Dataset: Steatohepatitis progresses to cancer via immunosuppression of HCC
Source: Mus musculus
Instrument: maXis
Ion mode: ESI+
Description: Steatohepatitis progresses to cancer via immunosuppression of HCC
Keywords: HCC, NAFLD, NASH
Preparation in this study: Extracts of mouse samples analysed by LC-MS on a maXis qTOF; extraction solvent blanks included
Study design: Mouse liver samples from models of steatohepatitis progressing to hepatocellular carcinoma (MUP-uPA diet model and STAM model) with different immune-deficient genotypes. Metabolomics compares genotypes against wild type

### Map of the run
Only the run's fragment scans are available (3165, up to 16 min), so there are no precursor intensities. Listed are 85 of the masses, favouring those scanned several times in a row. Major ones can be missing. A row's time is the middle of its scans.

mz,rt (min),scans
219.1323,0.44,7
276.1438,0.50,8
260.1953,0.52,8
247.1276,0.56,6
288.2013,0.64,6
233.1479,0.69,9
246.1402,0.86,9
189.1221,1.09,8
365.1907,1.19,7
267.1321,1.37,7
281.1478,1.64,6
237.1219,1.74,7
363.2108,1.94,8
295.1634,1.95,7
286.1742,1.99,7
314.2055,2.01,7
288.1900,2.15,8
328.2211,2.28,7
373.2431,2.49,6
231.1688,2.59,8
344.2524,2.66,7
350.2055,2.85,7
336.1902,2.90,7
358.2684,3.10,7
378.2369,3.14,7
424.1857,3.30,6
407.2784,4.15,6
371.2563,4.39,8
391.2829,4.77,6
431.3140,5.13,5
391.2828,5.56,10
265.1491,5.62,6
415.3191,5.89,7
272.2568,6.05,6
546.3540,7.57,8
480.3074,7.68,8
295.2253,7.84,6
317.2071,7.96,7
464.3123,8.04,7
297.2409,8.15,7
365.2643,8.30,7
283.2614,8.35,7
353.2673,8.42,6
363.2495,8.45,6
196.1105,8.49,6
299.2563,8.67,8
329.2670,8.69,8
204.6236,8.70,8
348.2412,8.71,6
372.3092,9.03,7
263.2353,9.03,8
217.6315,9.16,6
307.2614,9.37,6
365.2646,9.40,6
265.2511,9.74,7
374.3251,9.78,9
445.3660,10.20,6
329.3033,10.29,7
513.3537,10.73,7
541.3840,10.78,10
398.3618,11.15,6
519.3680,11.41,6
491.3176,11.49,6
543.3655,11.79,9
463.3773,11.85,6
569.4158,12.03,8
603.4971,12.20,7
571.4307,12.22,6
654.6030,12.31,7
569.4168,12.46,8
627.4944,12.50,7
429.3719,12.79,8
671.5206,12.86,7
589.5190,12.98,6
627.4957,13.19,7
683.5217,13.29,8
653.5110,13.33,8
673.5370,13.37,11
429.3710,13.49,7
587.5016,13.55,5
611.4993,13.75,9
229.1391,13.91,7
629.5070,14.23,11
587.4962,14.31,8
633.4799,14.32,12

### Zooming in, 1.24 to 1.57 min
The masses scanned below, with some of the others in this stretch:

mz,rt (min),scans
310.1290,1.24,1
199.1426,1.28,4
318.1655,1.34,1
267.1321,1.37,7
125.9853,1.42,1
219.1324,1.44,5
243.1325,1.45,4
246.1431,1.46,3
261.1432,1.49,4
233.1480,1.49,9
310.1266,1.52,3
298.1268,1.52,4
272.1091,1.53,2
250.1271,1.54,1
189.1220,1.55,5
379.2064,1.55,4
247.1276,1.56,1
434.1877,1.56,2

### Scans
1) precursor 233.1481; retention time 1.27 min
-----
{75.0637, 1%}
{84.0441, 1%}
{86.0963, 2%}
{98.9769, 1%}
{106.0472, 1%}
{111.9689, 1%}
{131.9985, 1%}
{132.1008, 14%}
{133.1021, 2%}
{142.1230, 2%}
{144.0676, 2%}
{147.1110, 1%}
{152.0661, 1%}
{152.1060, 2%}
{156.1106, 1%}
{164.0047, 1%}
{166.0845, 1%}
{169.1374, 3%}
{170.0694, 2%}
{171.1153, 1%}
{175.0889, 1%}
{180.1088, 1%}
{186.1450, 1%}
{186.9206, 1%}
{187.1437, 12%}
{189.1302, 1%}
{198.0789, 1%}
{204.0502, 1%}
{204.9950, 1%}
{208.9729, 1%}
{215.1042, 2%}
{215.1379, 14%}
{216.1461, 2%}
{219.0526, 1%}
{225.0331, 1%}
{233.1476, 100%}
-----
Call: C10H21N2O4+; most likely C10H20N2O4 as [M+H]+. No structure assigned. Class: Carboxylic acids and derivatives.
Candidates for C10H20N2O4 [M+H]+, with the chance of each:
20% Threonylleucine, CC(C)CC(NC(=O)C(N)C(C)O)C(=O)O
12% 2-[(3-amino-2-hydroxybutanoyl)amino]-4-methylpentanoic acid, CC(C)CC(NC(=O)C(O)C(C)N)C(=O)O
3% Thr-Ile, CCC(C)C(NC(=O)C(N)C(C)O)C(=O)O
65% other
Assigned peaks:
233.1476 precursor
215.1379 C10H19N2O3+ loss of H2O
187.1437 C9H19N2O2+ loss of CH2O2
166.0845 C9H12NO2+
152.1060 C9H14NO+
147.1110 C6H15N2O2+ loss of C4H6O2
142.1230 C8H16NO+ loss of C2H5NO3
132.1008 C6H14NO2+
86.0963 C5H12N+
84.0441 C4H6NO+

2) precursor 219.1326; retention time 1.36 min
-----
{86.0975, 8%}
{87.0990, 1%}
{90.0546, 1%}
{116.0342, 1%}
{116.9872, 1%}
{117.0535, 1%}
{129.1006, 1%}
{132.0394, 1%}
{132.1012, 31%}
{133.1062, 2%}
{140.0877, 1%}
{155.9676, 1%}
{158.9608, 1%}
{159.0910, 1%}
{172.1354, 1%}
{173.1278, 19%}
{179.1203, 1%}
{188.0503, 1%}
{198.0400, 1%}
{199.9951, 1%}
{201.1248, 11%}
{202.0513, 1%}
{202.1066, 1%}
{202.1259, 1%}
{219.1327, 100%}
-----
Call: C9H19N2O4+; most likely C9H18N2O4 as [M+H]+. No structure assigned. A better scan would help confirm this.
Candidates for C9H18N2O4 [M+H]+, with the chance of each:
31% Serylleucine, CC(C)CC(NC(=O)C(N)CO)C(=O)O
8% Ser-Ile, CCC(C)C(NC(=O)C(N)CO)C(=O)O
61% other
Assigned peaks:
219.1327 precursor
202.1066 C9H16NO4+ loss of NH3
173.1278 C8H17N2O2+ loss of CH2O2
132.1012 C6H14NO2+ loss of C3H5NO2

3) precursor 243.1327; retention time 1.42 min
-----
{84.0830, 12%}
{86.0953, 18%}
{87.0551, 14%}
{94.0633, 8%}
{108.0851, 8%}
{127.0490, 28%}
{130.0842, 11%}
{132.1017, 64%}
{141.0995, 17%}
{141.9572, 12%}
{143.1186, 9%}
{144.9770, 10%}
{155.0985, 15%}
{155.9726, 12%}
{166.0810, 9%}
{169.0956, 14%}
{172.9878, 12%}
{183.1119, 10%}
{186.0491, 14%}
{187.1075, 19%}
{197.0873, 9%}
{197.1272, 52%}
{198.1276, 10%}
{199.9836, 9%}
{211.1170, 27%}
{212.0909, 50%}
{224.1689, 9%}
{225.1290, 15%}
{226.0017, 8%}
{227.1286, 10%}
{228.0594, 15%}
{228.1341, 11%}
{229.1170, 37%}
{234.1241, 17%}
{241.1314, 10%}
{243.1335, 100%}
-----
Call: C11H19N2O4+; most likely C11H18N2O4 as [M+H]+. No structure assigned.

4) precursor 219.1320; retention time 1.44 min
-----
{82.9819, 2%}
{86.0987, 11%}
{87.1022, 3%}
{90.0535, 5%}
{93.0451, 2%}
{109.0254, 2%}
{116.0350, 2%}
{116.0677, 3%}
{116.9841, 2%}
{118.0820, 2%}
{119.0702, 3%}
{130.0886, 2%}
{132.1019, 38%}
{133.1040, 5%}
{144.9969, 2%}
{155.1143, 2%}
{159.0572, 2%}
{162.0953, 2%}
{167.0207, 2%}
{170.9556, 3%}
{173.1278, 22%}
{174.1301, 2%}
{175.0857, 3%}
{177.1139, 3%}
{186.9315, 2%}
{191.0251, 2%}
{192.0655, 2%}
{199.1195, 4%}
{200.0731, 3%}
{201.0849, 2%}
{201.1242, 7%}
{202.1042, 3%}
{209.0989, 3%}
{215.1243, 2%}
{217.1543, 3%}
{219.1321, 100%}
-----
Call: Tentatively Serylleucine, CC(C)CC(NC(=O)C(N)CO)C(=O)O or a related isomer (C9H18N2O4, [M+H]+). Class: Carboxylic acids and derivatives.
Candidates for C9H18N2O4 [M+H]+, with the chance of each:
32% Serylleucine, CC(C)CC(NC(=O)C(N)CO)C(=O)O
4% CC(C)CC(NC(=O)C(O)CN)C(=O)O
64% other
Assigned peaks:
219.1321 precursor
173.1278 C8H17N2O2+ loss of CH2O2
132.1019 C6H14NO2+ loss of C3H5NO2
119.0702 C5H11O3+
93.0451 C5H5N2+
90.0535 C3H8NO2+

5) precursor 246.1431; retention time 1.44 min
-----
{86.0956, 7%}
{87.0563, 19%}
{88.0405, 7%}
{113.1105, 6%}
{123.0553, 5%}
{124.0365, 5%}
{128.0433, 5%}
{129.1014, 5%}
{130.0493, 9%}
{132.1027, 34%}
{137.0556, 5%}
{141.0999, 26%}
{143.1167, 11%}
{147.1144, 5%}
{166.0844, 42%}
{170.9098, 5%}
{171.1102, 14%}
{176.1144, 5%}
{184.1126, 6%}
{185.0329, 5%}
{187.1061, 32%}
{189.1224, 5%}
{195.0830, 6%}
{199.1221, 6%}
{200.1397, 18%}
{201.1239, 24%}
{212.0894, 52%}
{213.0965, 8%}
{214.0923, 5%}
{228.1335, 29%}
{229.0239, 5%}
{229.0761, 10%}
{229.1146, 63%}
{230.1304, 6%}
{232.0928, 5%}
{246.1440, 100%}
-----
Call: Tentatively Asparaginyl-Isoleucine, CCC(C)C(NC(=O)C(N)CC(N)=O)C(=O)O or a related isomer (C10H19N3O4, [M+H]+).

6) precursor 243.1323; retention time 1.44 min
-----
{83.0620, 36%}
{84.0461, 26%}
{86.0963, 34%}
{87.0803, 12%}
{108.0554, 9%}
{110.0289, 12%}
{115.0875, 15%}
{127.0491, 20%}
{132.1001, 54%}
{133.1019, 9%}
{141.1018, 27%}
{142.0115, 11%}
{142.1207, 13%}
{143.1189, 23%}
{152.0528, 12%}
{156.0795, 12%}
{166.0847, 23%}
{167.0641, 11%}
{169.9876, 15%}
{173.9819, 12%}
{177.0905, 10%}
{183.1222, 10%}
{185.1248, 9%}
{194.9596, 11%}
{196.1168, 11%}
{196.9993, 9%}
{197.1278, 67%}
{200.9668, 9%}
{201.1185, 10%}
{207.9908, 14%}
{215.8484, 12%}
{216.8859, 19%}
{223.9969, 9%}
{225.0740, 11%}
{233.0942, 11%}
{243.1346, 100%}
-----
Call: C11H19N2O4+; most likely C11H18N2O4 as [M+H]+. No structure assigned.

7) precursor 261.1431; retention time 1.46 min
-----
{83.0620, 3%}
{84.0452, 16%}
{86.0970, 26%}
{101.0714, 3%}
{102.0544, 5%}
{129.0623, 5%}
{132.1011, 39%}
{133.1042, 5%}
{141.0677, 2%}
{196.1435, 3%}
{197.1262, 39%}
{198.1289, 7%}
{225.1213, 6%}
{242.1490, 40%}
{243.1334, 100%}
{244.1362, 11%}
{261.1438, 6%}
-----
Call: Tentatively Glu-Leu, CC(C)CC(NC(=O)C(N)CCC(=O)O)C(=O)O or a related isomer (C11H20N2O5, [M+H]+). Class: Carboxylic acids and derivatives.
Candidates for C11H20N2O5 [M+H]+, with the chance of each:
18% Glu-Leu, CC(C)CC(NC(=O)C(N)CCC(=O)O)C(=O)O
14% glutamylisoleucine, CCC(C)C(NC(=O)C(N)CCC(=O)O)C(=O)O
5% gamma-Glutamylleucine, CC(C)CC(NC(=O)CCC(N)C(=O)O)C(=O)O
63% other
Assigned peaks:
261.1438 precursor
243.1334 C11H19N2O4+ loss of H2O
225.1213 C11H17N2O3+ loss of 2 H2O
197.1262 C10H17N2O2+ loss of CH2O2 + H2O
132.1011 C6H14NO2+
102.0544 C4H8NO2+
86.0970 C5H12N+
84.0452 C4H6NO+

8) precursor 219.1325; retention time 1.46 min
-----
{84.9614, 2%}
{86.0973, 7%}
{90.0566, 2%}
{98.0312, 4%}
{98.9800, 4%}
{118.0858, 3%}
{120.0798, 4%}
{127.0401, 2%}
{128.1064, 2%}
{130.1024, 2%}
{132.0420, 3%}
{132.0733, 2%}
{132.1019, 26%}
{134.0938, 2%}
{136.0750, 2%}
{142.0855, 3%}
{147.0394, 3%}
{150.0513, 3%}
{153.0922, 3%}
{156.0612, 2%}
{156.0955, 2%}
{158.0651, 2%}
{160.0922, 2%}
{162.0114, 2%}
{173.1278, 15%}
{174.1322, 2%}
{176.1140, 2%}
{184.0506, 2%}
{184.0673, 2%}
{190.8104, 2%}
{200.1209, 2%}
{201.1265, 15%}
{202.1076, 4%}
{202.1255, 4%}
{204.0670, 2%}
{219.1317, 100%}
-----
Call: Tentatively Serylleucine, CC(C)CC(NC(=O)C(N)CO)C(=O)O or a related isomer (C9H18N2O4, [M+H]+). Class: Carboxylic acids and derivatives.
Candidates for C9H18N2O4 [M+H]+, with the chance of each:
22% Serylleucine, CC(C)CC(NC(=O)C(N)CO)C(=O)O
5% CC(C)CC(NC(=O)C(O)CN)C(=O)O
73% other
Assigned peaks:
219.1317 precursor
202.1076 C9H16NO4+ loss of NH3
173.1278 C8H17N2O2+ loss of CH2O2
147.0394 C4H7N2O4+ loss of C5H12
142.0855 C7H12NO2+ loss of C2H7NO2
136.0750 C8H10NO+
132.1019 C6H14NO2+ loss of C3H5NO2
128.1064 C7H14NO+ loss of C2H5NO3
120.0798 C8H10N+
118.0858 C5H12NO2+
86.0973 C5H12N+

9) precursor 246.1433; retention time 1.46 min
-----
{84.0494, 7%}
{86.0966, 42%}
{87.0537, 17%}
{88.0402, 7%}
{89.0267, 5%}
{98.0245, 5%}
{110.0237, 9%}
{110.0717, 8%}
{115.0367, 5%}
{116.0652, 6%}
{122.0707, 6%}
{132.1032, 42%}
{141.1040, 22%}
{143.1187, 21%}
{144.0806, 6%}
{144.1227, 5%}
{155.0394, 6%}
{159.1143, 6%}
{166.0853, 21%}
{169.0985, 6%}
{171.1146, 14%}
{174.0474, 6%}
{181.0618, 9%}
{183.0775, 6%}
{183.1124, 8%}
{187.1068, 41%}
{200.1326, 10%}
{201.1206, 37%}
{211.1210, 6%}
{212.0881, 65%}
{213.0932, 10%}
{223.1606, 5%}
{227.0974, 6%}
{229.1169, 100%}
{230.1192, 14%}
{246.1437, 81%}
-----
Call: Tentatively Asparaginyl-Isoleucine, CCC(C)C(NC(=O)C(N)CC(N)=O)C(=O)O or a related isomer (C10H19N3O4, [M+H]+).

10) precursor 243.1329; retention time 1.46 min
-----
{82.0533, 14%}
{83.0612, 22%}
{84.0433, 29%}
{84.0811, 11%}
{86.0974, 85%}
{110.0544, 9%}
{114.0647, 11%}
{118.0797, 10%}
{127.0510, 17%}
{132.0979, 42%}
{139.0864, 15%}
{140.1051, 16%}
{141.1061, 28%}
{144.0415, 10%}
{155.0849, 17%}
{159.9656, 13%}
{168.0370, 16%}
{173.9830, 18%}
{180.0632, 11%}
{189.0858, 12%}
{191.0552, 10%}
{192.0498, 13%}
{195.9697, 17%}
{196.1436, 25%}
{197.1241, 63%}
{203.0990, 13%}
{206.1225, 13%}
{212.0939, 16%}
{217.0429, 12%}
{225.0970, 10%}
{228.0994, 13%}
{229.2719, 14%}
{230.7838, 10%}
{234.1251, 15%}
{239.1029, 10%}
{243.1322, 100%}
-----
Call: Comes out with scan 7, and together they fit one molecule, C11H20N2O5, as [M+H]+ there and [M+H-H2O]+ here. That would make the ion C11H19N2O4+.

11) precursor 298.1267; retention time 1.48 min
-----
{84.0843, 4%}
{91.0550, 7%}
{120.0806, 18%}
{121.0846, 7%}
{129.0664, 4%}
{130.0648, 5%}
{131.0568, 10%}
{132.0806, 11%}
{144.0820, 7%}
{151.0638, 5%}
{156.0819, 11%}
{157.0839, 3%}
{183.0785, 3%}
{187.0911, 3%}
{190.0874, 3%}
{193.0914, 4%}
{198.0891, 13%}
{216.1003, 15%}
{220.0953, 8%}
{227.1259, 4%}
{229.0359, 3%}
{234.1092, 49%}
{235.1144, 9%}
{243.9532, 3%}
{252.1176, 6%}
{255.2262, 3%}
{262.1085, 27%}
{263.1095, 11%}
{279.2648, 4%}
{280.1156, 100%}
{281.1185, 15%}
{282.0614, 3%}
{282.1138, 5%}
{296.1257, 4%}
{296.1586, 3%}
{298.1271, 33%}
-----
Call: C14H20NO6+; most likely C14H19NO6 as [M+H]+. No structure assigned.
Candidates for C14H19NO6 [M+H]+, with the chance of each:
24% O=C(O)C(Cc1ccccc1)NCC1(O)OCC(O)C1O
19% O=C(O)C(Cc1ccccc1)NCC(=O)C(O)C(O)CO
57% other
Assigned peaks:
298.1271 precursor
280.1156 C14H18NO5+ loss of H2O
220.0953 C12H14NO3+ loss of C2H6O3
216.1003 C13H14NO2+
198.0891 C13H12NO+
132.0806 C9H10N+
130.0648 C9H8N+
120.0806 C8H10N+
91.0550 C7H7+

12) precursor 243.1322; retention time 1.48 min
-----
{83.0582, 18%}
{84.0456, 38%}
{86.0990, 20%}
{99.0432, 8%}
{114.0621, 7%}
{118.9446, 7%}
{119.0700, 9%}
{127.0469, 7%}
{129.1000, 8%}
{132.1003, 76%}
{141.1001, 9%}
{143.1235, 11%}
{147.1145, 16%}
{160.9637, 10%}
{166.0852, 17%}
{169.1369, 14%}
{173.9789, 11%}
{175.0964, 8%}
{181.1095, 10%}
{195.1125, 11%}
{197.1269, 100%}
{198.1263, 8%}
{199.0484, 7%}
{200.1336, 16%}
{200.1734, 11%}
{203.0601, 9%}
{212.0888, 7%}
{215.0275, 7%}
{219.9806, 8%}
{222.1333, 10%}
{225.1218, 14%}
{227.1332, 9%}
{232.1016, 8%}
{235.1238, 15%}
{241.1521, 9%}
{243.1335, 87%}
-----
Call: Comes out with scan 7, and the two masses fit one molecule, C11H20N2O5, as [M+H]+ there and [M+H-H2O]+ here. The ion is then C11H19N2O4+.
Candidates for C11H18N2O4 [M+H]+, with the chance of each:
38% Pyroglutamylleucine, CC(C)CC(NC(=O)C1CCC(=O)N1)C(=O)O
7% PyroglutamylIsoleucine, CCC(C)C(NC(=O)C1CCC(=O)N1)C(=O)O
55% other
Assigned peaks:
243.1335 precursor
225.1218 C11H17N2O3+ loss of H2O
197.1269 C10H17N2O2+ loss of CH2O2
195.1125 C10H15N2O2+ loss of CH4O2
181.1095 C10H15NO2+•
175.0964 C8H15O4+ loss of C3H4N2
166.0852 C9H12NO2+ loss of C2H7NO2
132.1003 C6H14NO2+
119.0700 C5H11O3+
99.0432 C5H7O2+

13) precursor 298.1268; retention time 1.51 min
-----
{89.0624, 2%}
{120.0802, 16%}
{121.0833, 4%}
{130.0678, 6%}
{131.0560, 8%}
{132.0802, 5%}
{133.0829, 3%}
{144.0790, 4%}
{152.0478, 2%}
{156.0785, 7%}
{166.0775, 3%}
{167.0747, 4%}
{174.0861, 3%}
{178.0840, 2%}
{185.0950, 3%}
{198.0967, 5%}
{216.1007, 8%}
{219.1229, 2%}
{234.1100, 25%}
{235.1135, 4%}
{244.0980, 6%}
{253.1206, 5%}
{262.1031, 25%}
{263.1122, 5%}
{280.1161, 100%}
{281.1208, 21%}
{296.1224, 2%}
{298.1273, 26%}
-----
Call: C14H20NO6+; most likely C14H19NO6 as [M+H]+. No structure assigned. Class: Carboxylic acids and derivatives.
Candidates for C14H19NO6 [M+H]+, with the chance of each:
24% O=C(O)C(Cc1ccccc1)NCC1(O)OCC(O)C1O
19% O=C(O)C(Cc1ccccc1)NCC(=O)C(O)C(O)CO
57% other
Assigned peaks:
280.1161 C14H18NO5+ loss of H2O
234.1100 C13H16NO3+ loss of CH2O2 + H2O
216.1007 C13H14NO2+
198.0967 C6H16NO6+
132.0802 C9H10N+
120.0802 C8H10N+

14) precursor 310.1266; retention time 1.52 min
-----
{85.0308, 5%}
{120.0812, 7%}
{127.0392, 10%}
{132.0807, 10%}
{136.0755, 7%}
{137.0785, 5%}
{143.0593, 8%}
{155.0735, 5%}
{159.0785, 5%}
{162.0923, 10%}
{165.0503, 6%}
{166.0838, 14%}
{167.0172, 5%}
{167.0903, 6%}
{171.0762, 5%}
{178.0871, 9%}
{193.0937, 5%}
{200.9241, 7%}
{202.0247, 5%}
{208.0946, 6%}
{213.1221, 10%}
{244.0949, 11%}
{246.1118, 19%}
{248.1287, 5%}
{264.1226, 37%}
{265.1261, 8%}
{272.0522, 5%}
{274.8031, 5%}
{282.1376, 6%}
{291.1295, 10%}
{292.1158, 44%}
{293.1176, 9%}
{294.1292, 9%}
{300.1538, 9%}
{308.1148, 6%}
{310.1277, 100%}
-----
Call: Composition C15H20NO6+; not identified further.
Assigned peaks:
310.1277 precursor
292.1158 C15H18NO5+ loss of H2O
264.1226 C14H18NO4+ loss of CH2O2
248.1287 C14H18NO3+ loss of CH2O3
246.1118 C14H16NO3+ loss of CH2O2 + H2O
244.0949 C14H14NO3+
208.0946 C11H14NO3+
167.0903 C6H15O5+
159.0785 C11H11O+
136.0755 C8H10NO+
132.0807 C9H10N+
127.0392 C6H7O3+
120.0812 C8H10N+

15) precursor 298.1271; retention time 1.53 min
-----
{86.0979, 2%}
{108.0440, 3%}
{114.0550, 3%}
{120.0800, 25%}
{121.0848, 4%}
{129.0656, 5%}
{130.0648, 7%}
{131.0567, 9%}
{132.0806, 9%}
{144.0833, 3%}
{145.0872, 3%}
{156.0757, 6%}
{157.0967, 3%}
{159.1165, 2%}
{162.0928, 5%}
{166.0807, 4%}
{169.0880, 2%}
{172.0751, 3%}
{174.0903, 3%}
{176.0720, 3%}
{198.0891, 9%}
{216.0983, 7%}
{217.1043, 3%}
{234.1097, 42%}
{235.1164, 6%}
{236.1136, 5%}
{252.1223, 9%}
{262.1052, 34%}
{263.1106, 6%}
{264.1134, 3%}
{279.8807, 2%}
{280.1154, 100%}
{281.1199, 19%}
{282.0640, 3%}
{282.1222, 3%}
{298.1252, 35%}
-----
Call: C14H20NO6+; most likely C14H19NO6 as [M+H]+. No structure assigned. Class: Carboxylic acids and derivatives.
Candidates for C14H19NO6 [M+H]+, with the chance of each:
24% O=C(O)C(Cc1ccccc1)NCC1(O)OCC(O)C1O
19% O=C(O)C(Cc1ccccc1)NCC(=O)C(O)C(O)CO
57% other
Assigned peaks:
298.1252 precursor
280.1154 C14H18NO5+ loss of H2O
262.1052 C14H16NO4+ loss of 2 H2O
252.1223 C13H18NO4+ loss of CH2O2
234.1097 C13H16NO3+ loss of CH2O2 + H2O
198.0891 C13H12NO+
132.0806 C9H10N+
130.0648 C9H8N+
120.0800 C8H10N+

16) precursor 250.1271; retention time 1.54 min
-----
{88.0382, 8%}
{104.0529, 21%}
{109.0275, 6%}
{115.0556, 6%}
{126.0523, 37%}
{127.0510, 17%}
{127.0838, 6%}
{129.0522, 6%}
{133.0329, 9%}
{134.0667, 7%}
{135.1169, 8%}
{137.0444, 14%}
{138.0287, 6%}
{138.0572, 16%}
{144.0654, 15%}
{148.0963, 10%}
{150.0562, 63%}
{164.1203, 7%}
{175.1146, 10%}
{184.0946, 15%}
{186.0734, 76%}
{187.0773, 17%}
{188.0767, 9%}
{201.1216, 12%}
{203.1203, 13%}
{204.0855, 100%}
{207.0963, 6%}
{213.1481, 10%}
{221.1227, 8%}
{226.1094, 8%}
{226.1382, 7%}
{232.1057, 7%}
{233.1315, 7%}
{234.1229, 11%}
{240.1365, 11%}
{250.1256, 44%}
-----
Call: Ion formula probably C10H20NO6+.

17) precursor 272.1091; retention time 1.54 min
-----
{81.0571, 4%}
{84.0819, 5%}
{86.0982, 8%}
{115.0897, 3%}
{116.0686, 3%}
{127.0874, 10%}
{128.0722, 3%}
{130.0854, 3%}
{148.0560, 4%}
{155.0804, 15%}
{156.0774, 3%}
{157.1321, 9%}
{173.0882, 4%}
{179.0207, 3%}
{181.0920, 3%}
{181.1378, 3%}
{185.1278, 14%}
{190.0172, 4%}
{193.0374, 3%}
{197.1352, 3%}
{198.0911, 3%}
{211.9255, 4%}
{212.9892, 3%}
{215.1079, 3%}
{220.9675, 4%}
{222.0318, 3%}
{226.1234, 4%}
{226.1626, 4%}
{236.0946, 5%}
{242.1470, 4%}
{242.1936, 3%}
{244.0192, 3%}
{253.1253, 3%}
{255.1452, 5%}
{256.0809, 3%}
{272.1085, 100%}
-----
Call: Ion formula probably C10H19NNaO6+. Another ion of the same compound would help confirm this.

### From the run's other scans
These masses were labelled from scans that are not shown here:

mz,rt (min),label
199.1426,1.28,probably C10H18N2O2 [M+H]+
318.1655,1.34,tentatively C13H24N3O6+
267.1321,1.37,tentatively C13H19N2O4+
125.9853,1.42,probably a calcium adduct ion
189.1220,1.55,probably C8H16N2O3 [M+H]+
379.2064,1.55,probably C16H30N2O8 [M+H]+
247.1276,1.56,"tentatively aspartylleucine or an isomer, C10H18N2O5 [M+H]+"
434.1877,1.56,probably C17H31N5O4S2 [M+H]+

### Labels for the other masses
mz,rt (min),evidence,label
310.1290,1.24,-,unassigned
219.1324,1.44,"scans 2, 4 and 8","tentatively Serylleucine or an isomer, C9H18N2O4 [M+H]+"
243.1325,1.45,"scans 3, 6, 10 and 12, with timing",probably [M+H-H2O]+ of the molecule that gives 261.1432 (tentatively Glu-Leu or an isomer)
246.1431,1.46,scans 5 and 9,"tentatively Asparaginyl-Isoleucine or an isomer, C10H19N3O4 [M+H]+"
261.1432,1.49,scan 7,"tentatively Glu-Leu or an isomer, C11H20N2O5 [M+H]+"
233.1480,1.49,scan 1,probably C10H20N2O4 [M+H]+
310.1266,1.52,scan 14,C15H20NO6+
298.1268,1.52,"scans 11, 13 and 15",probably C14H19NO6 [M+H]+
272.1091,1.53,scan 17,tentatively C10H19NNaO6+
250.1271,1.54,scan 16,tentatively C10H20NO6+

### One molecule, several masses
- At 1.49 min, 2 masses probably come from one molecule, tentatively Glu-Leu or an isomer (C11H20N2O5): 261.1432 [M+H]+ and 243.1325 [M+H-H2O]+.